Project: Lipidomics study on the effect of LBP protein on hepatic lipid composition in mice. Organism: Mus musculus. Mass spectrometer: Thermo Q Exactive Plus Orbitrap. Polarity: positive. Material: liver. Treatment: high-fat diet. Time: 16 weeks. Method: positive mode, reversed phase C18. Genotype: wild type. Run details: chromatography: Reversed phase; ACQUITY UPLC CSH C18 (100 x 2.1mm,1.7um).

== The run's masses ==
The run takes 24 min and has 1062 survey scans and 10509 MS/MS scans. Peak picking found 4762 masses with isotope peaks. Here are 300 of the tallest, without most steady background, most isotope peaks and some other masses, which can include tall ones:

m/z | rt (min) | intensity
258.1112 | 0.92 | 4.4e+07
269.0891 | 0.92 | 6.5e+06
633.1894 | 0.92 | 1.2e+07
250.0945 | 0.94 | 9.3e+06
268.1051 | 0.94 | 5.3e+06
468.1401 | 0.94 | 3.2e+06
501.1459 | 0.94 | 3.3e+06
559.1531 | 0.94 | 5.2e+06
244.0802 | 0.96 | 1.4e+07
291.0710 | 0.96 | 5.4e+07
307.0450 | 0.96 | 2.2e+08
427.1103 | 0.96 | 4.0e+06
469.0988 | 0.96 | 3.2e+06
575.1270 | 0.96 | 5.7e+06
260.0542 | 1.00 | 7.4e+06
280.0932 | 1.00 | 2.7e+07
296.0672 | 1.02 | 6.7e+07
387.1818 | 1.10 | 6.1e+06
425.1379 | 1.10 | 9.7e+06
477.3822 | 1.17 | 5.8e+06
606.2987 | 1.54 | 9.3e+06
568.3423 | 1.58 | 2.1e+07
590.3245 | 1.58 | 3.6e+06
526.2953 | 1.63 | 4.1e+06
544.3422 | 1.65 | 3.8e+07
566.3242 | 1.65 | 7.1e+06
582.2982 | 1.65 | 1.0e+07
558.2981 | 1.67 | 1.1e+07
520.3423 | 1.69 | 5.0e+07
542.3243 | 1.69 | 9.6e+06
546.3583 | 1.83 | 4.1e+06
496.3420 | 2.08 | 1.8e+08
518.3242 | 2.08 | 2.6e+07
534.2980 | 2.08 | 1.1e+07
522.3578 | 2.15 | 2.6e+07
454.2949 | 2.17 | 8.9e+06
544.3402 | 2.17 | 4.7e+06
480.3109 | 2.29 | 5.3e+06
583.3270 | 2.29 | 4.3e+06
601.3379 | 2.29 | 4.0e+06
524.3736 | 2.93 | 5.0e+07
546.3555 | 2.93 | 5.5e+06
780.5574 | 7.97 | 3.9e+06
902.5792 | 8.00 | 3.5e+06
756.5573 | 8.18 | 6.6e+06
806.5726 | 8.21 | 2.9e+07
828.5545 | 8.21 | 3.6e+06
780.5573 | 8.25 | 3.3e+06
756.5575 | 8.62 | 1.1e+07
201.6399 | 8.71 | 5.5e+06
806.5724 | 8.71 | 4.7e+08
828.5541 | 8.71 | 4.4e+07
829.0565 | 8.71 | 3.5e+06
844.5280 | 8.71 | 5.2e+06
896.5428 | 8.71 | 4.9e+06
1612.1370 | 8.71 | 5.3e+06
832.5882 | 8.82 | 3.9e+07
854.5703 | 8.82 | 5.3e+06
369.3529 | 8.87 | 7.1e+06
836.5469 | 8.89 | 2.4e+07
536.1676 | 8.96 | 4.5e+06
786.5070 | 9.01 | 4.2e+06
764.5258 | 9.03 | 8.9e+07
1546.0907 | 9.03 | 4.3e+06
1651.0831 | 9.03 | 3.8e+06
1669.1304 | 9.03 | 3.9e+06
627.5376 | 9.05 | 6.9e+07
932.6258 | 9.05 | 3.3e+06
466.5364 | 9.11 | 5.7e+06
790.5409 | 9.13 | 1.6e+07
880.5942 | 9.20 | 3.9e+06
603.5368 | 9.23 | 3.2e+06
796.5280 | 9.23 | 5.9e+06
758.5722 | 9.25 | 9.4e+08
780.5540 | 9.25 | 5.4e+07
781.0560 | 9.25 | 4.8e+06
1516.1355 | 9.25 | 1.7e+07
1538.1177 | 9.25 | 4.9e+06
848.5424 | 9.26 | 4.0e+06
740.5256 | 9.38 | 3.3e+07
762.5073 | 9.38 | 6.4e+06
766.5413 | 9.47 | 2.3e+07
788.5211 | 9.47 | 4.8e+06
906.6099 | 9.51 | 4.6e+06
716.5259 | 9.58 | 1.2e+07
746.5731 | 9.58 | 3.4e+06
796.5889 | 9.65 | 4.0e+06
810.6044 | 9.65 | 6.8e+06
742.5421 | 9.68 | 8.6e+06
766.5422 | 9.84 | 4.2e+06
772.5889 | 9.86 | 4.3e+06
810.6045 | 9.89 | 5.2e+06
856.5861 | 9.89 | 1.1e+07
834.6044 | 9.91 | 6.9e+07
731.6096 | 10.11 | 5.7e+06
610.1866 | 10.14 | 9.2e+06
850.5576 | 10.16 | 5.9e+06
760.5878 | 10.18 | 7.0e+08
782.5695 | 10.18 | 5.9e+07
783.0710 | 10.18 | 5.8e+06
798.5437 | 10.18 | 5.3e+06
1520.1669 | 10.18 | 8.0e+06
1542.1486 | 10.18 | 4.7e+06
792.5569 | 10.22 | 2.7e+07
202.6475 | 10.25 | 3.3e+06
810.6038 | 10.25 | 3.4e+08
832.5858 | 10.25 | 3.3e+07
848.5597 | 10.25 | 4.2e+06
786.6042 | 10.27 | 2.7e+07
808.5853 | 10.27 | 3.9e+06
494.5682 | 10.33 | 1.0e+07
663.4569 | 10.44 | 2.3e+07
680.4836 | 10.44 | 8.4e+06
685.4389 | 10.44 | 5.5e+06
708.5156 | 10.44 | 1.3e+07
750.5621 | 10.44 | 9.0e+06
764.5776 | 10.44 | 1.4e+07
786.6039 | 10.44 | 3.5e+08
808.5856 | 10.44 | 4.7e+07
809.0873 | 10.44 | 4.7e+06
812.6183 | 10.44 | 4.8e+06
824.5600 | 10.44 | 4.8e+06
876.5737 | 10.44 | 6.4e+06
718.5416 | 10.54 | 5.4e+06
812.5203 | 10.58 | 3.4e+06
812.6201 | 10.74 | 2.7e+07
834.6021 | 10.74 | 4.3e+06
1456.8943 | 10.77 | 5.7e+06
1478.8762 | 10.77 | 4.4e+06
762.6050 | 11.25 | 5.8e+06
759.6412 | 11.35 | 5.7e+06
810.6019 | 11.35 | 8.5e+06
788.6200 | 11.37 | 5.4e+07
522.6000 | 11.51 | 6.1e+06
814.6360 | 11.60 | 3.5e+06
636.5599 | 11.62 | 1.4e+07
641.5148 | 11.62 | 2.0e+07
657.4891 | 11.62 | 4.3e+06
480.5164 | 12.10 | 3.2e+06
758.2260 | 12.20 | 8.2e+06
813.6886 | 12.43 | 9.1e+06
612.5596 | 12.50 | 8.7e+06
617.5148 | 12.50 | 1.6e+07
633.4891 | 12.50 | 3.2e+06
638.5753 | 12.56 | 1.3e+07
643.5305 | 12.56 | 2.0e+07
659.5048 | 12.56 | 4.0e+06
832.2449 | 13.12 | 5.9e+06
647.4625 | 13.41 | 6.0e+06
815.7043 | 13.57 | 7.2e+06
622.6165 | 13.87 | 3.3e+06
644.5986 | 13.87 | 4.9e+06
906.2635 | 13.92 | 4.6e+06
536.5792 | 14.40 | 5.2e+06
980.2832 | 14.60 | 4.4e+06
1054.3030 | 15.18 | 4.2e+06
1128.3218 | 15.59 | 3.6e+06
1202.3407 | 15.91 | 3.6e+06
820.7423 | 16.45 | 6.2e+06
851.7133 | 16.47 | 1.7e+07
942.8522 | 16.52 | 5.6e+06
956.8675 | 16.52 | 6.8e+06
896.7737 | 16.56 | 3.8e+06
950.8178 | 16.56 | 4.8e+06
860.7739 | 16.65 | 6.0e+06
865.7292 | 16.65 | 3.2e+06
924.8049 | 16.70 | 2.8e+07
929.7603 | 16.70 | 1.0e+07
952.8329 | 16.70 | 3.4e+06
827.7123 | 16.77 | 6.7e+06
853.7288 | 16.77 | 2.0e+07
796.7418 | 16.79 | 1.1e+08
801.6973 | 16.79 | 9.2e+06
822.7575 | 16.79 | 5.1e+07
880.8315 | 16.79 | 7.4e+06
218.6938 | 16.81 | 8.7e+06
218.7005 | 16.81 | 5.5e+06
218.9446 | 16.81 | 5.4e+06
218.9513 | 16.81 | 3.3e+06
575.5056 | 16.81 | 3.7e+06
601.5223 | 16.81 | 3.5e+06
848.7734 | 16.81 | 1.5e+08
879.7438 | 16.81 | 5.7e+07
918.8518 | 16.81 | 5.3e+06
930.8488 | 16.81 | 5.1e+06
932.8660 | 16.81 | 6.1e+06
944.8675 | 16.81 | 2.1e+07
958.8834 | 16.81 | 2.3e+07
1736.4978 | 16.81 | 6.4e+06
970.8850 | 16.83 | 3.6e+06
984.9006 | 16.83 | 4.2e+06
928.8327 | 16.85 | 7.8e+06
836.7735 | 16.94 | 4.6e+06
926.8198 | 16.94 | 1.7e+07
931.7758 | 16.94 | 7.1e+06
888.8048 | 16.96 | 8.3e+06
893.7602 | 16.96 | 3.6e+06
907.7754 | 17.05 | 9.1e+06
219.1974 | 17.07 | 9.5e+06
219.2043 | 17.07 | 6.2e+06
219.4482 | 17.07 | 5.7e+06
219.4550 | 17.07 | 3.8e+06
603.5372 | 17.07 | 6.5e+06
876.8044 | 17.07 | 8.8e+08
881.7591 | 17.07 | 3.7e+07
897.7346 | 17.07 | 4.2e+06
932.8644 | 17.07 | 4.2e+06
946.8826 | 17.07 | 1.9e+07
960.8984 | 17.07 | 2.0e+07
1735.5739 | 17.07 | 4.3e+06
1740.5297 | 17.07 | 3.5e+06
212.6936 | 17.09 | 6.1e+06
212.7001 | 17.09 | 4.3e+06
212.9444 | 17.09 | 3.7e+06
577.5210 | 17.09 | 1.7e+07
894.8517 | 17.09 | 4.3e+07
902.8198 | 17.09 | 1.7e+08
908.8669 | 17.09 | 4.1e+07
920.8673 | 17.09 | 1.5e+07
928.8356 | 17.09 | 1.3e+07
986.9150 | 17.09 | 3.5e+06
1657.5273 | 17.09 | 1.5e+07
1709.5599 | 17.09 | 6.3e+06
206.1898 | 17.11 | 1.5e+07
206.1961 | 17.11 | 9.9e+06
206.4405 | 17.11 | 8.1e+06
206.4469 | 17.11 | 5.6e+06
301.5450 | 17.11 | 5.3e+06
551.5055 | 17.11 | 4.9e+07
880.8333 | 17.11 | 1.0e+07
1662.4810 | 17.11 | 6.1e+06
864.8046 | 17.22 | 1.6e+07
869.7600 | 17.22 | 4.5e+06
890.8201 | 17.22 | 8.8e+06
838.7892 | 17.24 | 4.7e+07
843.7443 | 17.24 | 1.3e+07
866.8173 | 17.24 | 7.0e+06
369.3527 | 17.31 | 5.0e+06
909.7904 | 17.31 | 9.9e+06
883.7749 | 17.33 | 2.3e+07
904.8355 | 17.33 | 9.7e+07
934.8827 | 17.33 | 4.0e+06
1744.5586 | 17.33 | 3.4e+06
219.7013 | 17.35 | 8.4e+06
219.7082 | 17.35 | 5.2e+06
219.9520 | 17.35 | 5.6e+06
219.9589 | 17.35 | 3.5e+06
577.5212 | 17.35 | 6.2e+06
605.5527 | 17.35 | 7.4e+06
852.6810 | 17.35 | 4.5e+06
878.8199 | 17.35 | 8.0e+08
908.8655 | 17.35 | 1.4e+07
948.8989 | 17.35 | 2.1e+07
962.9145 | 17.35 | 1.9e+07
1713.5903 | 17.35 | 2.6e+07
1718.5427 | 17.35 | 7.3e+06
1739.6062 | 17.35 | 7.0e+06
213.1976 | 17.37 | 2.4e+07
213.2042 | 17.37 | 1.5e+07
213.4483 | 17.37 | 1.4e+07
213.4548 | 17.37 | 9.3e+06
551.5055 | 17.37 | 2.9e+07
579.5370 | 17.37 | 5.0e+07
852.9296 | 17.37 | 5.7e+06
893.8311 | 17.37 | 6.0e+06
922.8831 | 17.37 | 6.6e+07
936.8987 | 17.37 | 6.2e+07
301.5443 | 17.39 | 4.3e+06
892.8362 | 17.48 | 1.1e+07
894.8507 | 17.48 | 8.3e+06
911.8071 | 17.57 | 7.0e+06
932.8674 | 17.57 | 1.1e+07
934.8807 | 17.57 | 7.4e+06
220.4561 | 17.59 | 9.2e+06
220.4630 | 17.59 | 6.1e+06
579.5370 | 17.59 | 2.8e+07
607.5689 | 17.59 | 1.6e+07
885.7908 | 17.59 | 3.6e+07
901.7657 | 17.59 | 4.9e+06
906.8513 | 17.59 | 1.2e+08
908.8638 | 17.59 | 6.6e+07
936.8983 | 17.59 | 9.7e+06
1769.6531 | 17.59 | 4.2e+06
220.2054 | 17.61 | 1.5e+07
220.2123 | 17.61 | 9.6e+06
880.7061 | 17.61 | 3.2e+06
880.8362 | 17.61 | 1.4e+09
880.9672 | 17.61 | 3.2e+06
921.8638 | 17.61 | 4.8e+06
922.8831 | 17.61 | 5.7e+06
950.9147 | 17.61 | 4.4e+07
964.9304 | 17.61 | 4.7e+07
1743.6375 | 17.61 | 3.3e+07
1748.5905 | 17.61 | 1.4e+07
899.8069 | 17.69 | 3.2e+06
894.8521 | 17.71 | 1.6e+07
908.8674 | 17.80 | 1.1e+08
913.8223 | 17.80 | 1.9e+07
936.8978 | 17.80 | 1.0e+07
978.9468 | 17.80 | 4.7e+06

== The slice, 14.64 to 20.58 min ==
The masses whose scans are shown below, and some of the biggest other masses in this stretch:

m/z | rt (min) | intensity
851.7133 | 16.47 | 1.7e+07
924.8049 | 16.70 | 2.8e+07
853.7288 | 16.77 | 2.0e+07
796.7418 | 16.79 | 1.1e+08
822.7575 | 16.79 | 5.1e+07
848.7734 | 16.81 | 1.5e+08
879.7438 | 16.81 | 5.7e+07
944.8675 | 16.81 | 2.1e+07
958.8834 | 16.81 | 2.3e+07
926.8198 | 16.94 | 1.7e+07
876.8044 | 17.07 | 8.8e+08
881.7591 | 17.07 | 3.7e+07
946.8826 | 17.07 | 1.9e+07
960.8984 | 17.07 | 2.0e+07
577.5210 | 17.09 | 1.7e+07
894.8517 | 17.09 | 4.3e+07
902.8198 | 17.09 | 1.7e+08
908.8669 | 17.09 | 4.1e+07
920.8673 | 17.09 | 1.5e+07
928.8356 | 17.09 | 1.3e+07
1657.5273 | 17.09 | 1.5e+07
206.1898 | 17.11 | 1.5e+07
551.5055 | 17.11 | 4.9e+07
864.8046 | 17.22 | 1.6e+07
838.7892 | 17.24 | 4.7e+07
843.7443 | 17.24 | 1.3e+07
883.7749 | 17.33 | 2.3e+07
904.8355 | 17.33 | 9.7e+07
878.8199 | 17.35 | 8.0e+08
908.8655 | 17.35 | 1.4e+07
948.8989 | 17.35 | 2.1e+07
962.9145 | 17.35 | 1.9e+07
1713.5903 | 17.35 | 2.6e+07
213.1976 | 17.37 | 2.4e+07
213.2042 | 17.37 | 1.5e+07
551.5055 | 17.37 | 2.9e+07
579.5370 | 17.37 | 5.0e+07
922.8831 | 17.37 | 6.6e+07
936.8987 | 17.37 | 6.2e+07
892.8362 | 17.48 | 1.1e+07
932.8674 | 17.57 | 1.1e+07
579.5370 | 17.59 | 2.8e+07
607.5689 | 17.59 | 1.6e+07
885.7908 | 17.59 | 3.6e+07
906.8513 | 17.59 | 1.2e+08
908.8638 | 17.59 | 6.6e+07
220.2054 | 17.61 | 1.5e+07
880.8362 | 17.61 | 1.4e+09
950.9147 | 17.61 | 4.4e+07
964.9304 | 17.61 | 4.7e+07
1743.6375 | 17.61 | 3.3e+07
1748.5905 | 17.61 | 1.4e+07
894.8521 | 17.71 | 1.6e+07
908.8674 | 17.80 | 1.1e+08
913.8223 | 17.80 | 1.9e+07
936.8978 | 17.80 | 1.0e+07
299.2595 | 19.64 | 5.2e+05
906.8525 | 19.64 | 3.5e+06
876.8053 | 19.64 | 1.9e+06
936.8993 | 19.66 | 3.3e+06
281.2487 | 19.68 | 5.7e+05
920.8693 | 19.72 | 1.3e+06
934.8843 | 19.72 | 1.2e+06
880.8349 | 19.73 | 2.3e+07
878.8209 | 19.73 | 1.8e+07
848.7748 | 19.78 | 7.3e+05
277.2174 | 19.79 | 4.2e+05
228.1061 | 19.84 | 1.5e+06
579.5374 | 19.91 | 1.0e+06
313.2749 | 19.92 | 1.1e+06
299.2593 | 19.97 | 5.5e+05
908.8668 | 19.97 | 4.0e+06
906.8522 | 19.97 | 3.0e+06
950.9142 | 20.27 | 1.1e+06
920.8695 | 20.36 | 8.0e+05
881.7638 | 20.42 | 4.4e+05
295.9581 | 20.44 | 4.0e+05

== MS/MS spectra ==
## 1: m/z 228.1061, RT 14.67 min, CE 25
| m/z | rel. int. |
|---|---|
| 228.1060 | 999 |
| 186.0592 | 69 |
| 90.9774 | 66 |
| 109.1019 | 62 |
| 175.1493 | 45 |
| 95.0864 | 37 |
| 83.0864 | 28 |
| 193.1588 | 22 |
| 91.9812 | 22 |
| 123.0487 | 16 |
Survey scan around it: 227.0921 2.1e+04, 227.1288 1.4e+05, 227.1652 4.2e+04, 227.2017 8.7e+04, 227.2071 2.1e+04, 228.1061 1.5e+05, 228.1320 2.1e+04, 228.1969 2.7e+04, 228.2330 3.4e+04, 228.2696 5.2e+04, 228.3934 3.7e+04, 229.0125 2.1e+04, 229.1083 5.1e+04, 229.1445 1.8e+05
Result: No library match. Formula: undetermined. Precursor loses C3H6 to 186.0592. Small ions: 109.1019 C8H13+, 95.0864 C7H11+, 83.0864 C6H11+. The spectrum may be mixed.

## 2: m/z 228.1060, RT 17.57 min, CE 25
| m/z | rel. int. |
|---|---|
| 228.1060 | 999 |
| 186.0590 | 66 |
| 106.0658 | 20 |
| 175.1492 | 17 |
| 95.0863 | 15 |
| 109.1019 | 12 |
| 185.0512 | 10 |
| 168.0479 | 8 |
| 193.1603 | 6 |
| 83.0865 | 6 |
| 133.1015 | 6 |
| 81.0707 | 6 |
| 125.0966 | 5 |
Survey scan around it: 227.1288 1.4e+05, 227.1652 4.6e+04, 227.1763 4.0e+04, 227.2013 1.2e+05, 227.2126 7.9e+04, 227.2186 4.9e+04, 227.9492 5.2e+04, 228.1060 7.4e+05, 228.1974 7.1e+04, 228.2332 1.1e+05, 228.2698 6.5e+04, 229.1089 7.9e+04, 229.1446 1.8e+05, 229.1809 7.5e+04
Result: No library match. Formula: undetermined. Precursor loses C3H6 to 186.0590. Small ions: 109.1019 C8H13+, 106.0658 C7H8N+, 95.0863 C7H11+, 83.0865 C6H11+, 81.0707 C6H9+.

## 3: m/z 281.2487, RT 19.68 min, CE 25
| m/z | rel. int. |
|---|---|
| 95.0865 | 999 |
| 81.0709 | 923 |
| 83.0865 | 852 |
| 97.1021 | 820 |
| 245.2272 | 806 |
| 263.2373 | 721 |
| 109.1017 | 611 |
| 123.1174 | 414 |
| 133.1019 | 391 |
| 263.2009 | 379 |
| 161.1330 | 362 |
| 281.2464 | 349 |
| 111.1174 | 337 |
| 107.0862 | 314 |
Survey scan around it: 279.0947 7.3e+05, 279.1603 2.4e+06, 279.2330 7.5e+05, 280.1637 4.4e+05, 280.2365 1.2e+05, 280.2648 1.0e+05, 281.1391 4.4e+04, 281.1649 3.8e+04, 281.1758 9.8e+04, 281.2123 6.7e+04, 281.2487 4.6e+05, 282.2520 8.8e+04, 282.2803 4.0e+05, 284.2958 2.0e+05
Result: Ion formula C18H33O2+; adduct and structure open.
Peak formulas, by exact mass: 81.0709 = C6H9+ | 83.0865 = C6H11+ (C12H22O2 lost) | 95.0865 = C7H11+ (C11H22O2 lost) | 97.1021 = C7H13+ (C11H20O2 lost) | 107.0862 = C8H11+ (C10H22O2 lost) | 109.1017 = C8H13+ (C10H20O2 lost) | 111.1174 = C8H15+ (C10H18O2 lost) | 123.1174 = C9H15+ (C9H18O2 lost) | 133.1019 = C10H13+

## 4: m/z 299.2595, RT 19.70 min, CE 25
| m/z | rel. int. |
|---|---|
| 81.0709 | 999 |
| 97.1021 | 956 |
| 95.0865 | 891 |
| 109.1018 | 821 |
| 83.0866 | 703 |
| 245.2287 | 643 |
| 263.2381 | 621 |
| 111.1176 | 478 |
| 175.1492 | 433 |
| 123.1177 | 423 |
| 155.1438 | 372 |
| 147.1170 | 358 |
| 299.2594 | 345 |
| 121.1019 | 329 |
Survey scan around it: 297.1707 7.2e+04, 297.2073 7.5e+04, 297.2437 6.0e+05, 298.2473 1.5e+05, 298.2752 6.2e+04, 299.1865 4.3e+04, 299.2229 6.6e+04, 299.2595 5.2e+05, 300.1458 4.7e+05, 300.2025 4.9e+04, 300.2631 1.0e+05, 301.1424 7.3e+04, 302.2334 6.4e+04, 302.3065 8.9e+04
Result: Ion formula C18H35O3+; adduct and structure open.
Peak formulas, by exact mass: 81.0709 = C6H9+ | 83.0866 = C6H11+ | 95.0865 = C7H11+ | 97.1021 = C7H13+ | 109.1018 = C8H13+ (C10H22O3 lost) | 111.1176 = C8H15+ (C10H20O3 lost) | 121.1019 = C9H13+ | 123.1177 = C9H15+ (C9H20O3 lost) | 155.1438 = C10H19O+ (C8H16O2 lost) | 245.2287 = C18H29+ (3 H2O lost) | 299.2594 = C18H35O3+ (precursor)

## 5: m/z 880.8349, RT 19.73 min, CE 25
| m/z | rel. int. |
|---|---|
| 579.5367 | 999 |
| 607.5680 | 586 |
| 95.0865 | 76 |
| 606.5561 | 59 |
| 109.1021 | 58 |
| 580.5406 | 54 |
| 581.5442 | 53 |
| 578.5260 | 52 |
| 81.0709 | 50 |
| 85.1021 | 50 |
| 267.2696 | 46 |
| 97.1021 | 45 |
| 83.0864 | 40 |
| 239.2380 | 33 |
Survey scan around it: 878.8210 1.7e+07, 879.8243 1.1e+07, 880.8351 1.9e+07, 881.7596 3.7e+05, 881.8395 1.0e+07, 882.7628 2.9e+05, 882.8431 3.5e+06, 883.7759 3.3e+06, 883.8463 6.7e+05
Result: triacylglycerol; TG 52:0; C55H106O6; [M+NH4]+. Only the total of carbons and double bonds is known.
Peak formulas, by exact mass: 81.0709 = C6H9+ | 85.1021 = C6H13+ | 95.0865 = C7H11+ | 97.1021 = C7H13+ | 109.1021 = C8H13+ | 267.2696 = C18H35O+

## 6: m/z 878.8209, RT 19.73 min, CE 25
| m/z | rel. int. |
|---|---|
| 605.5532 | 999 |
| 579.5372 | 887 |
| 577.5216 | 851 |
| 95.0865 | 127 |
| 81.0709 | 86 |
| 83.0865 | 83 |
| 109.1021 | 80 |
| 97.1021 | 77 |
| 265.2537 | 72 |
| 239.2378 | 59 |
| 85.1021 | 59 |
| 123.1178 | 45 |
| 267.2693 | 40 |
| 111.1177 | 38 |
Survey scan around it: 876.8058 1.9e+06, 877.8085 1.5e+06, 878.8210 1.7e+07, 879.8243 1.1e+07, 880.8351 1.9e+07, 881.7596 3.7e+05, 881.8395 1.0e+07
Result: triacylglycerol; TG 52:1; C55H104O6; [M+NH4]+. Sum composition; the individual chains are not resolved.
Peak formulas, by exact mass: 81.0709 = C6H9+ | 83.0865 = C6H11+ | 85.1021 = C6H13+ | 95.0865 = C7H11+ | 97.1021 = C7H13+ | 109.1021 = C8H13+ | 123.1178 = C9H15+ | 605.5532 = C39H73O4+

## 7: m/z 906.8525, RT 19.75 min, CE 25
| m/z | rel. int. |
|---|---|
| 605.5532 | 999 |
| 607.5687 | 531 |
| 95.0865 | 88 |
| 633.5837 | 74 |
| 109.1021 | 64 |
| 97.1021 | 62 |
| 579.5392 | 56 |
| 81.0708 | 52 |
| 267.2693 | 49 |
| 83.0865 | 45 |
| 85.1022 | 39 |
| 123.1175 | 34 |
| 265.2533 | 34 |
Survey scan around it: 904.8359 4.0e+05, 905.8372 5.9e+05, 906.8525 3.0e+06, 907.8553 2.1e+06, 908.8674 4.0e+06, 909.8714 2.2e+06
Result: Lipid: TG 54:1 (C57H108O6, [M+NH4]+). Only the total of carbons and double bonds is known.
Peak formulas, by exact mass: 81.0708 = C6H9+ | 83.0865 = C6H11+ | 95.0865 = C7H11+ | 97.1021 = C7H13+ | 109.1021 = C8H13+ | 579.5392 = C37H71O4+ | 605.5532 = C39H73O4+

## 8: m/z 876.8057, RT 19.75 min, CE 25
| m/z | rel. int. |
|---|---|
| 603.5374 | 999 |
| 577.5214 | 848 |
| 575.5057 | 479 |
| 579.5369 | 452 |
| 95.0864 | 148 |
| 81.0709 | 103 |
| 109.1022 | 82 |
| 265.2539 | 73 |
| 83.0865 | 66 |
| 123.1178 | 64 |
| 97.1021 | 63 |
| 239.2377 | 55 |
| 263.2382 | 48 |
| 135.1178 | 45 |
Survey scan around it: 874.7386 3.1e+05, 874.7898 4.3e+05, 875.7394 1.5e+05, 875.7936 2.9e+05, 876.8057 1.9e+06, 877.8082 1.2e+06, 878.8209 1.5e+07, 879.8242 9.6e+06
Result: Lipid: TG 52:2 (C55H102O6, [M+NH4]+). Sum composition; the individual chains are not resolved.
Peak formulas, by exact mass: 81.0709 = C6H9+ | 83.0865 = C6H11+ | 95.0864 = C7H11+ | 97.1021 = C7H13+ | 109.1022 = C8H13+ | 123.1178 = C9H15+ | 135.1178 = C10H15+ | 263.2382 = C18H31O+ | 265.2539 = C18H33O+ | 603.5374 = C39H71O4+

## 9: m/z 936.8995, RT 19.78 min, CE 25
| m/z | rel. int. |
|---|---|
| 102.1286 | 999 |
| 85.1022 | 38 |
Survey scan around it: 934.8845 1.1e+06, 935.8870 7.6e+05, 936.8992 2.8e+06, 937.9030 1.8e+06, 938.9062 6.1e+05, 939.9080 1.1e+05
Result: Ion formula C59H118NO6+; adduct and structure open. Likely class: Glycerolipids.

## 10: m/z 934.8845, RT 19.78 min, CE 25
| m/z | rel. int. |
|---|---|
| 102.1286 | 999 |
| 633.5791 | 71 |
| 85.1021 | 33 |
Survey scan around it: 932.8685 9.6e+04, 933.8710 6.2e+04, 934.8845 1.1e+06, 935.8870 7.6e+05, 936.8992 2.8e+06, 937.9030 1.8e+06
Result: Ion formula C59H116NO6+; adduct and structure open.

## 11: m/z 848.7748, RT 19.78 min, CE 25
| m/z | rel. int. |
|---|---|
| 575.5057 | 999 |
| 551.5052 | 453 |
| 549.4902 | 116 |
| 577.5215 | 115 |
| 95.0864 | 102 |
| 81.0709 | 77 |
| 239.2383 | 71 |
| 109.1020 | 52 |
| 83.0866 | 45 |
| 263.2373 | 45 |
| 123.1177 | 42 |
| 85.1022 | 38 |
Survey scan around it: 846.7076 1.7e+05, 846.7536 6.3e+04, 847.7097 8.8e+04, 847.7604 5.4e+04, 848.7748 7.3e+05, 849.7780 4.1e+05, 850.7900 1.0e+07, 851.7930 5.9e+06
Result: triacylglycerol; TG 50:2; C53H98O6; [M+NH4]+.
Peak formulas, by exact mass: 81.0709 = C6H9+ | 83.0866 = C6H11+ | 95.0864 = C7H11+ | 109.1020 = C8H13+ | 123.1177 = C9H15+ | 239.2383 = C16H31O+

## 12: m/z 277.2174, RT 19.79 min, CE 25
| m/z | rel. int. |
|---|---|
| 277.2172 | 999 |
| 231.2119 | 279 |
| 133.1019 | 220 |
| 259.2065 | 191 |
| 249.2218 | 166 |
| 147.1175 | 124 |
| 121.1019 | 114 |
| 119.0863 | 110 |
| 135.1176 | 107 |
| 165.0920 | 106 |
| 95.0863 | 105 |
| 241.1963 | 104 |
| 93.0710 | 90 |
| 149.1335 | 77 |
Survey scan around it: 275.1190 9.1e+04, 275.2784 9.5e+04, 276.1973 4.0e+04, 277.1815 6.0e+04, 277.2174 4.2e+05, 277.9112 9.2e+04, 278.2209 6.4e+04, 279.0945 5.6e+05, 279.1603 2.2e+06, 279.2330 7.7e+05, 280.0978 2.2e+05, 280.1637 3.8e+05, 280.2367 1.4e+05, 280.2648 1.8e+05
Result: Ion formula C18H29O2+; adduct and structure open.
Peak formulas, by exact mass: 93.0710 = C7H9+ (C11H20O2 lost) | 95.0863 = C7H11+ (C11H18O2 lost) | 119.0863 = C9H11+ (C9H18O2 lost) | 121.1019 = C9H13+ (C9H16O2 lost) | 133.1019 = C10H13+ (C8H16O2 lost) | 135.1176 = C10H15+ (C8H14O2 lost) | 147.1175 = C11H15+ (C7H14O2 lost) | 149.1335 = C11H17+ (C7H12O2 lost) | 165.0920 = C10H13O2+ (C8H16 lost) | 231.2119 = C17H27+ (CH2O2 lost) | 241.1963 = C18H25+ (2 H2O lost) | 277.2172 = C18H29O2+ (precursor)

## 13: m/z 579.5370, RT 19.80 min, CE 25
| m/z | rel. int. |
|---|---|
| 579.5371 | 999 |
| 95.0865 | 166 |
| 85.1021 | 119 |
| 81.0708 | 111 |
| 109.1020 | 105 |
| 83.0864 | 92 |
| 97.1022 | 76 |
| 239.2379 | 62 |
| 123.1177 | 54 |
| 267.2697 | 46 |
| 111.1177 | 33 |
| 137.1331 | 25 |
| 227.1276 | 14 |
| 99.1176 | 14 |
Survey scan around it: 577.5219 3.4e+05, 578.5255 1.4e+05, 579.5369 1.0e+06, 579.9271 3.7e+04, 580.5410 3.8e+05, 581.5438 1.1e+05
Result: Ion formula C37H71O4+; adduct and structure open.
Peak formulas, by exact mass: 81.0708 = C6H9+ | 83.0864 = C6H11+ | 85.1021 = C6H13+ | 95.0865 = C7H11+ | 97.1022 = C7H13+ | 99.1176 = C7H15+ | 109.1020 = C8H13+ | 111.1177 = C8H15+ | 123.1177 = C9H15+ | 137.1331 = C10H17+ | 267.2697 = C18H35O+ | 579.5371 = C37H71O4+ (precursor)

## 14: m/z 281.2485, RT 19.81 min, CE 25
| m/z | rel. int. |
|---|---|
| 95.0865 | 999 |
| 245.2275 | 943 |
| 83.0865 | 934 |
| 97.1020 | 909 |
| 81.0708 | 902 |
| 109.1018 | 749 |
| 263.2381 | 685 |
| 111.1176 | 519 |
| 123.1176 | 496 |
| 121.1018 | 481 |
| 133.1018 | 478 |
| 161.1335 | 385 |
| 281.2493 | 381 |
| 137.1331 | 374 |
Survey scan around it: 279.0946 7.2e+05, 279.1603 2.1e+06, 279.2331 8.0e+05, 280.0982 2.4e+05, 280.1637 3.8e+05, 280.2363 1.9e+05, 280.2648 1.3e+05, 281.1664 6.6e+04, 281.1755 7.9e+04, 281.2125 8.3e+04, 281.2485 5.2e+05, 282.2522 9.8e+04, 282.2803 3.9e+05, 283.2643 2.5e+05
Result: Ion formula C18H33O2+; adduct and structure open.
Peak formulas, by exact mass: 81.0708 = C6H9+ | 83.0865 = C6H11+ (C12H22O2 lost) | 95.0865 = C7H11+ (C11H22O2 lost) | 97.1020 = C7H13+ (C11H20O2 lost) | 109.1018 = C8H13+ (C10H20O2 lost) | 111.1176 = C8H15+ (C10H18O2 lost) | 121.1018 = C9H13+ (C9H20O2 lost) | 123.1176 = C9H15+ (C9H18O2 lost) | 133.1018 = C10H13+ | 137.1331 = C10H17+ (C8H16O2 lost) | 245.2275 = C18H29+ (2 H2O lost) | 281.2493 = C18H33O2+ (precursor)

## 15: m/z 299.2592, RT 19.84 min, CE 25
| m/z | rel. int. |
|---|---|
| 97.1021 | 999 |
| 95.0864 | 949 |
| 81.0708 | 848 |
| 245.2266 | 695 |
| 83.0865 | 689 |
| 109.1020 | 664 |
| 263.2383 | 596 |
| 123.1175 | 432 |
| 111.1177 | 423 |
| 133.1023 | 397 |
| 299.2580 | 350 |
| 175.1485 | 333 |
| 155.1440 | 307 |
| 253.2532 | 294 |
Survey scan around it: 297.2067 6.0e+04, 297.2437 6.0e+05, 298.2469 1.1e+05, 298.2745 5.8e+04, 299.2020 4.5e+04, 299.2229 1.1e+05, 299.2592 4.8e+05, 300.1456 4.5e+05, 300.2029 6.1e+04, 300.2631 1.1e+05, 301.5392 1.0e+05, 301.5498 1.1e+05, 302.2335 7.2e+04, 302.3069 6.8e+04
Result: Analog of FA 18:2; mass difference +18.0106, +H2O. Ion formula C18H35O3+. Probably water added: a hydrated form, or a less dehydrated ion of the same compound; the site is not known. The link is tentative.
Peak formulas, by exact mass: 81.0708 = C6H9+ | 83.0865 = C6H11+ | 95.0864 = C7H11+ | 97.1021 = C7H13+ | 109.1020 = C8H13+ (C10H22O3 lost) | 111.1177 = C8H15+ (C10H20O3 lost) | 123.1175 = C9H15+ (C9H20O3 lost) | 133.1023 = C10H13+ | 155.1440 = C10H19O+ (C8H16O2 lost) | 263.2383 = C18H31O+ (2 H2O lost) | 299.2580 = C18H35O3+ (precursor)

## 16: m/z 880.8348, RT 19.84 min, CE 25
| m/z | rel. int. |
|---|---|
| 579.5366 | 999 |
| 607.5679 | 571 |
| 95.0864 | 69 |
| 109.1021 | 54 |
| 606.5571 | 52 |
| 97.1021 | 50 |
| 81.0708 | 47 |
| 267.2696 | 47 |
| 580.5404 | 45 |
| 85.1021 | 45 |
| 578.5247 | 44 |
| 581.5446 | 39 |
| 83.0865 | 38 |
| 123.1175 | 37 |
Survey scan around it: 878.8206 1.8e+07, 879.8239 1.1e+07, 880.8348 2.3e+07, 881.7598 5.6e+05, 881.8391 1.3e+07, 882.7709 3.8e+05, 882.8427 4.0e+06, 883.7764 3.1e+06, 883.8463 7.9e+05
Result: [M+NH4]+ of TG 52:0, C55H106O6 (rule-based lipid annotation).
Peak formulas, by exact mass: 81.0708 = C6H9+ | 85.1021 = C6H13+ | 95.0864 = C7H11+ | 97.1021 = C7H13+ | 109.1021 = C8H13+ | 267.2696 = C18H35O+

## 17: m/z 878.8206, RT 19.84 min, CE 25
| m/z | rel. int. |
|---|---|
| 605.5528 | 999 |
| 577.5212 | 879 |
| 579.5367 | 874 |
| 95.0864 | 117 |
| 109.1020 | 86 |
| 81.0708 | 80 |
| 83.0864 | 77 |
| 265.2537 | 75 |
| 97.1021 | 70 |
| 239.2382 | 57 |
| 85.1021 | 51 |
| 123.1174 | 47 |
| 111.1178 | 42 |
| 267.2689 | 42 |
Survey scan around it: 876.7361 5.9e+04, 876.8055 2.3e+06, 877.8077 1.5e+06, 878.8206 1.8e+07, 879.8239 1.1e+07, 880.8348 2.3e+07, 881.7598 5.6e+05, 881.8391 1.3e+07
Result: Lipid: TG 52:1 (C55H104O6, [M+NH4]+). Sum composition; the individual chains are not resolved.
Peak formulas, by exact mass: 81.0708 = C6H9+ | 83.0864 = C6H11+ | 85.1021 = C6H13+ | 95.0864 = C7H11+ | 97.1021 = C7H13+ | 109.1020 = C8H13+ | 111.1178 = C8H15+ | 123.1174 = C9H15+ | 239.2382 = C16H31O+

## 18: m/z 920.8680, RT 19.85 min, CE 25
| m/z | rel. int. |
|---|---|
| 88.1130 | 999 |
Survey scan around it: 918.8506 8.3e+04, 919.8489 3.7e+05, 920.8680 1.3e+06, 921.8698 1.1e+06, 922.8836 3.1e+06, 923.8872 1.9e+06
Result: Ion formula C58H114NO6+; adduct and structure open.

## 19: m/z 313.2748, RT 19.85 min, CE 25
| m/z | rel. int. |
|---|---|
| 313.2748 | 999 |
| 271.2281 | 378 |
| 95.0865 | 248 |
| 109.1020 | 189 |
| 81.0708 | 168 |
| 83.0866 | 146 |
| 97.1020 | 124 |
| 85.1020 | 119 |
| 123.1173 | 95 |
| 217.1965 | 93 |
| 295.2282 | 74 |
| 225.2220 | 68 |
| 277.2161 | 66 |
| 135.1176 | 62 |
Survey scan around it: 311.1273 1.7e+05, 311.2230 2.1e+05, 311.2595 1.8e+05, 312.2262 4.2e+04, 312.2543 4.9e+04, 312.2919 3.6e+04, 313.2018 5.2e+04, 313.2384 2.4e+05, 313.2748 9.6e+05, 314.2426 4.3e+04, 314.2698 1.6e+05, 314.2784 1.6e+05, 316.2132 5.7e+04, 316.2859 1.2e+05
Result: Ion formula C19H37O3+; adduct and structure open.
Peak formulas, by exact mass: 81.0708 = C6H9+ | 83.0866 = C6H11+ | 85.1020 = C6H13+ | 95.0865 = C7H11+ | 97.1020 = C7H13+ | 109.1020 = C8H13+ | 123.1173 = C9H15+ (C10H22O3 lost) | 135.1176 = C10H15+ | 217.1965 = C16H25+ | 271.2281 = C16H31O3+ (C3H6 lost) | 313.2748 = C19H37O3+ (precursor)

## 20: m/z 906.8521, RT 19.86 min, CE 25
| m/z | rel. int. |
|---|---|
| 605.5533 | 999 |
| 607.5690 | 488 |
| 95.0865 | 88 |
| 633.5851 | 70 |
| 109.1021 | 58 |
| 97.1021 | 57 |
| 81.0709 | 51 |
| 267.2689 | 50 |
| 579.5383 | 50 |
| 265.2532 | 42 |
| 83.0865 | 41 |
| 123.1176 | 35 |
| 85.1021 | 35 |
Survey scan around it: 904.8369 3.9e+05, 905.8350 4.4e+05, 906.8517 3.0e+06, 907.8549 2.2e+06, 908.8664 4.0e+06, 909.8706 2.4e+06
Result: Level 3: TG 54:1 | C57H108O6 | [M+NH4]+.
Peak formulas, by exact mass: 81.0709 = C6H9+ | 83.0865 = C6H11+ | 95.0865 = C7H11+ | 97.1021 = C7H13+ | 109.1021 = C8H13+ | 579.5383 = C37H71O4+ | 605.5533 = C39H73O4+ | 607.5690 = C39H75O4+ | 633.5851 = C41H77O4+

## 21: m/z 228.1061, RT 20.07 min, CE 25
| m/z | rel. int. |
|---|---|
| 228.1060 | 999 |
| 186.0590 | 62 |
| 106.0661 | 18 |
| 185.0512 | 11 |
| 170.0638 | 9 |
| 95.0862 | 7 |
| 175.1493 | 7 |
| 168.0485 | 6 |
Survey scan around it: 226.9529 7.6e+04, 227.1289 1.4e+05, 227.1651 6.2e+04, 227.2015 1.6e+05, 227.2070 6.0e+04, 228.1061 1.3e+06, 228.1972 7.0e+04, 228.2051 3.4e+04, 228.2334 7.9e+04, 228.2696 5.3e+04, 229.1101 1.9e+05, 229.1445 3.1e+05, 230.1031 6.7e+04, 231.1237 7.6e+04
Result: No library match. Formula: undetermined. Precursor loses C3H6 to 186.0590. Small ions: 106.0661 C7H8N+, 95.0862 C7H11+.

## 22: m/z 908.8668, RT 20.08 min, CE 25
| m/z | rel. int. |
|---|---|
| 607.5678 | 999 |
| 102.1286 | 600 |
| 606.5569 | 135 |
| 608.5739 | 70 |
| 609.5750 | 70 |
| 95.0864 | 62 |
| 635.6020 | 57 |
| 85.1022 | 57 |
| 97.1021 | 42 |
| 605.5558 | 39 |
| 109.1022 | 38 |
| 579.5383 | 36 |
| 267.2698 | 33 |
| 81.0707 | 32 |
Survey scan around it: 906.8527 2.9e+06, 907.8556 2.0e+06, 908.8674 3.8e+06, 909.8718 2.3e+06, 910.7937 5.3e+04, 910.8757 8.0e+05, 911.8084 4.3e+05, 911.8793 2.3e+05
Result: Ion formula C57H114NO6+; adduct and structure open.

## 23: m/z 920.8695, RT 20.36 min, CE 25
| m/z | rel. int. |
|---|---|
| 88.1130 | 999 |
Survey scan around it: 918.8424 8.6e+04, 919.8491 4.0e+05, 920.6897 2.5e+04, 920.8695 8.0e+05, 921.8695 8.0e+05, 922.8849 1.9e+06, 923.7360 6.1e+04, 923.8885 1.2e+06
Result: Ion formula probably C58H114NO6+.

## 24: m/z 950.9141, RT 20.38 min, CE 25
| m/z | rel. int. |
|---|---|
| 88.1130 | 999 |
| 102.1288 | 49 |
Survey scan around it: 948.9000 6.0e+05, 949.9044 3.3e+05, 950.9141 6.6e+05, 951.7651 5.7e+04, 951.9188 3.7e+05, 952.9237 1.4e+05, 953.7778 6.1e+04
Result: Ion formula probably C60H120NO6+.

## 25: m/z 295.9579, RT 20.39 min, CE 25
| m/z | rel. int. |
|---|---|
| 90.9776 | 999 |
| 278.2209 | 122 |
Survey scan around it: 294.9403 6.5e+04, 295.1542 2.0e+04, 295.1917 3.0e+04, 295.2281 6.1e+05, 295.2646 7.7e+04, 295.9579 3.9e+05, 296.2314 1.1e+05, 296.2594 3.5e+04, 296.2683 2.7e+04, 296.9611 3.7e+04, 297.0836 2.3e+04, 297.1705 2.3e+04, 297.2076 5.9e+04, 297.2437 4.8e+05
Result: Likely inorganic or metal-containing ion. A better scan would help confirm this.

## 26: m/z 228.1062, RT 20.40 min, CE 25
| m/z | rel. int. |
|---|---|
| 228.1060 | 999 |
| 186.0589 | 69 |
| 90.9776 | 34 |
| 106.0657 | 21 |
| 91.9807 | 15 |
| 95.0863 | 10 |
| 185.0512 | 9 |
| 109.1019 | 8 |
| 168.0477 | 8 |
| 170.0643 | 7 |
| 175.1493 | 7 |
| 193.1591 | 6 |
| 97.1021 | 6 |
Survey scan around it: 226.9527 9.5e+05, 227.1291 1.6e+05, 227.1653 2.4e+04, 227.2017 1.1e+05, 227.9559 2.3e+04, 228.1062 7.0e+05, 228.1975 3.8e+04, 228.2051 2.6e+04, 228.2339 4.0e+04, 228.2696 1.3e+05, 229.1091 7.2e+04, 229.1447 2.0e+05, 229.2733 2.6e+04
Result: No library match. Formula: undetermined. Precursor loses C3H6 to 186.0589. Small ions: 109.1019 C8H13+, 106.0657 C7H8N+, 97.1021 C7H13+, 95.0863 C7H11+.

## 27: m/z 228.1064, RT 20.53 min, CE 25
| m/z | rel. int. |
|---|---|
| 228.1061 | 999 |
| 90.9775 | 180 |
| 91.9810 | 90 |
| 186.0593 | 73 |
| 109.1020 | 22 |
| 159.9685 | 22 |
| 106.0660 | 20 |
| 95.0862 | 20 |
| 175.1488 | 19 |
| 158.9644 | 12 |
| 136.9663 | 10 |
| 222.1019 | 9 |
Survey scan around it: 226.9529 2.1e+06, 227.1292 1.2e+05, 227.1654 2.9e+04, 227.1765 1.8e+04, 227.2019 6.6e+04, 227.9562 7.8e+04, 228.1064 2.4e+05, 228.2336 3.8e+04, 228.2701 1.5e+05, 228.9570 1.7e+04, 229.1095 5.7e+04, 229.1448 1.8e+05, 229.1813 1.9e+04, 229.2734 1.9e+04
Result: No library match. Formula: undetermined. Precursor loses C3H6 to 186.0593. Small ions: 109.1020 C8H13+, 106.0660 C7H8N+, 95.0862 C7H11+. The spectrum may be mixed.

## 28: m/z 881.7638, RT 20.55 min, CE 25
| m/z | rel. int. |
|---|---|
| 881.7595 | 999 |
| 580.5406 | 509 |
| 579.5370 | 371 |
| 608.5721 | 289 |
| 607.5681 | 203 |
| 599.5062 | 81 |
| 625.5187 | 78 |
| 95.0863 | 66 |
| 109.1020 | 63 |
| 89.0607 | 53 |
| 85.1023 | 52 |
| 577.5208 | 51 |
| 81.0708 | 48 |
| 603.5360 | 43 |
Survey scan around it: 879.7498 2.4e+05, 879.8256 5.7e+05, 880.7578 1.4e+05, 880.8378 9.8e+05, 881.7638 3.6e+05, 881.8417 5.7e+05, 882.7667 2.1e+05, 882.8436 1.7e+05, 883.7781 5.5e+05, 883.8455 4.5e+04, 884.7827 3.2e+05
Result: Ion formula C55H102NaO6+; adduct and structure open. Likely class: Glycerolipids. The spectrum may be mixed.
Peak formulas, by exact mass: 81.0708 = C6H9+ | 85.1023 = C6H13+ | 95.0863 = C7H11+ | 109.1020 = C8H13+ | 577.5208 = C35H70NaO4+ | 579.5370 = C35H72NaO4+ | 603.5360 = C37H72NaO4+ | 607.5681 = C37H76NaO4+ | 881.7595 = C55H102NaO6+ (precursor)

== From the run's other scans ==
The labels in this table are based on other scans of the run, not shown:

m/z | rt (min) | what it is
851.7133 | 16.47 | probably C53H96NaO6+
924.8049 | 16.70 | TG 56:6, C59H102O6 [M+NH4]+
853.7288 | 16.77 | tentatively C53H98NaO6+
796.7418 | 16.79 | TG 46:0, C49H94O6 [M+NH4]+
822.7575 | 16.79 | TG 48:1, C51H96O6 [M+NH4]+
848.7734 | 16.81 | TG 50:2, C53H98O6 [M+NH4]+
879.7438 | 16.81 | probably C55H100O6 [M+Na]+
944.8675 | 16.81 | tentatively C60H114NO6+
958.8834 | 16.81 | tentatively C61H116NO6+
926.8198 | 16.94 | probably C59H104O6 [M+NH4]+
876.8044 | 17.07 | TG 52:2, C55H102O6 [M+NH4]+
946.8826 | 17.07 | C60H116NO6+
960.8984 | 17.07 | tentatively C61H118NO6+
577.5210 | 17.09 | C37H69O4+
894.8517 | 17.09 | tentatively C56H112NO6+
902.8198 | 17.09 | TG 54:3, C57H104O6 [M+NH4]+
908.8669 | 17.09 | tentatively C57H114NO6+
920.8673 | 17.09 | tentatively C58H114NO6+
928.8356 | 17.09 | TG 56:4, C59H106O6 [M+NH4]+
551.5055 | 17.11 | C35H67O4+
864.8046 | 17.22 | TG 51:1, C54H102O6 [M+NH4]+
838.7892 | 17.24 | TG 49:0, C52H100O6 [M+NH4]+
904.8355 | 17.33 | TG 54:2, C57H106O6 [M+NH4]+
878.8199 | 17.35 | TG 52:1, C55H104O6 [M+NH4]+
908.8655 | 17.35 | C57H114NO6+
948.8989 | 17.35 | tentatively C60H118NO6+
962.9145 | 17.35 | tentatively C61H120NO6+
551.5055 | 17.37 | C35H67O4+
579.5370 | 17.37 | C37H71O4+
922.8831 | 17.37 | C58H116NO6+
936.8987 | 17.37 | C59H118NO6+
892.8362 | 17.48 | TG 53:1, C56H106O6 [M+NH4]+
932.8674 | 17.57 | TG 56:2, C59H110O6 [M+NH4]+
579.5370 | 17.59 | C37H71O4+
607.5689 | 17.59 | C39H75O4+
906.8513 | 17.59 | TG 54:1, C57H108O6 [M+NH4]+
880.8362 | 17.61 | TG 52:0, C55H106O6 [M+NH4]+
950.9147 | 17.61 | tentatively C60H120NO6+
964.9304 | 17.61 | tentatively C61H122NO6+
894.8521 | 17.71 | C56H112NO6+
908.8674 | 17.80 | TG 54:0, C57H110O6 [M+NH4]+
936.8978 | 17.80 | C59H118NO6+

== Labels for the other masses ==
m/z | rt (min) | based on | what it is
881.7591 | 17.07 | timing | probably [M+Na]+ of the molecule that gives 876.8044 (TG 52:2)
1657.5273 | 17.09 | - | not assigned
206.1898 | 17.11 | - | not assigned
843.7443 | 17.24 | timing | probably [M+Na]+ of the molecule that gives 838.7892 (TG 49:0)
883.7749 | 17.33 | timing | probably [M+Na]+ of the molecule that gives 878.8199 (TG 52:1)
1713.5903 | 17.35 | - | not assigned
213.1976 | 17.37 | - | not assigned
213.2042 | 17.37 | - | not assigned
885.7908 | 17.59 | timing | probably [M+Na]+ of the molecule that gives 880.8362 (TG 52:0)
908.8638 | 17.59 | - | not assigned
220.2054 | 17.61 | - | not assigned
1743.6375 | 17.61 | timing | probably [2M+NH4]+ of the molecule that gives 880.8362 (TG 52:0)
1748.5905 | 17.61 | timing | probably [2M+Na]+ of the molecule that gives 880.8362 (TG 52:0)
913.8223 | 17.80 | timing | probably [M+Na]+ of the molecule that gives 908.8674 (TG 54:0)
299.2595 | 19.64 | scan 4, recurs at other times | C18H35O3+ (perhaps background, or a peak's tail)
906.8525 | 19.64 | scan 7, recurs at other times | TG 54:1, C57H108O6 [M+NH4]+ (perhaps background, or a peak's tail)
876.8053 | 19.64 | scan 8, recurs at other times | TG 52:2, C55H102O6 [M+NH4]+ (perhaps background, or a peak's tail)
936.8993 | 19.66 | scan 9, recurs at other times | C59H118NO6+ (perhaps background, or a peak's tail)
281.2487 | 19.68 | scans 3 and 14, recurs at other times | C18H33O2+ (perhaps background, or a peak's tail)
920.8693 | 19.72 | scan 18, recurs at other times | C58H114NO6+ (perhaps background, or a peak's tail)
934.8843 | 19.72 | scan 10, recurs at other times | C59H116NO6+ (perhaps background, or a peak's tail)
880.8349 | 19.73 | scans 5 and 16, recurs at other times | TG 52:0, C55H106O6 [M+NH4]+ (perhaps background, or a peak's tail)
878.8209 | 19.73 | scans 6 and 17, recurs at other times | TG 52:1, C55H104O6 [M+NH4]+ (perhaps background, or a peak's tail)
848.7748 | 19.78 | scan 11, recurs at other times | TG 50:2, C53H98O6 [M+NH4]+ (perhaps background, or a peak's tail)
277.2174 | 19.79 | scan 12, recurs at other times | C18H29O2+ (perhaps background, or a peak's tail)
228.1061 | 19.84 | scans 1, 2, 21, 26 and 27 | not assigned
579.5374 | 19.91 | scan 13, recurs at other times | C37H71O4+ (perhaps background, or a peak's tail)
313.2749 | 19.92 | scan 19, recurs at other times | C19H37O3+ (perhaps background, or a peak's tail)
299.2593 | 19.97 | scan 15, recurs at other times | C18H35O3+ (perhaps background, or a peak's tail)
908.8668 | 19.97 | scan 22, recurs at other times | probably C57H114NO6+ (perhaps background, or a peak's tail)
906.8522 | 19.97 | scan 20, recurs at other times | TG 54:1, C57H108O6 [M+NH4]+ (perhaps background, or a peak's tail)
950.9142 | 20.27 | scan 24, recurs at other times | tentatively C60H120NO6+ (perhaps background, or a peak's tail)
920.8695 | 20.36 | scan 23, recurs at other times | tentatively C58H114NO6+ (perhaps background, or a peak's tail)
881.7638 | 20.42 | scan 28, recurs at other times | C55H102NaO6+ (the spectrum may be mixed) (perhaps background, or a peak's tail)
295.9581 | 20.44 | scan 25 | probably an inorganic or metal-containing ion

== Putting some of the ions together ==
- At 17.07 min, 2 masses probably come from one molecule, TG 52:2 (C55H102O6): 876.8044 [M+NH4]+ and 881.7591 [M+Na]+.
- At 17.24 min, 2 masses probably come from one molecule, TG 49:0 (C52H100O6): 838.7892 [M+NH4]+ and 843.7443 [M+Na]+.
- At 17.35 min, 2 masses probably come from one molecule, TG 52:1 (C55H104O6): 878.8199 [M+NH4]+ and 883.7749 [M+Na]+.
- At 17.61 min, 4 masses probably come from one molecule, TG 52:0 (C55H106O6): 880.8362 [M+NH4]+, 885.7908 [M+Na]+, 1748.5905 [2M+Na]+ and 1743.6375 [2M+NH4]+.
- At 17.80 min, 2 masses probably come from one molecule, TG 54:0 (C57H110O6): 908.8674 [M+NH4]+ and 913.8223 [M+Na]+.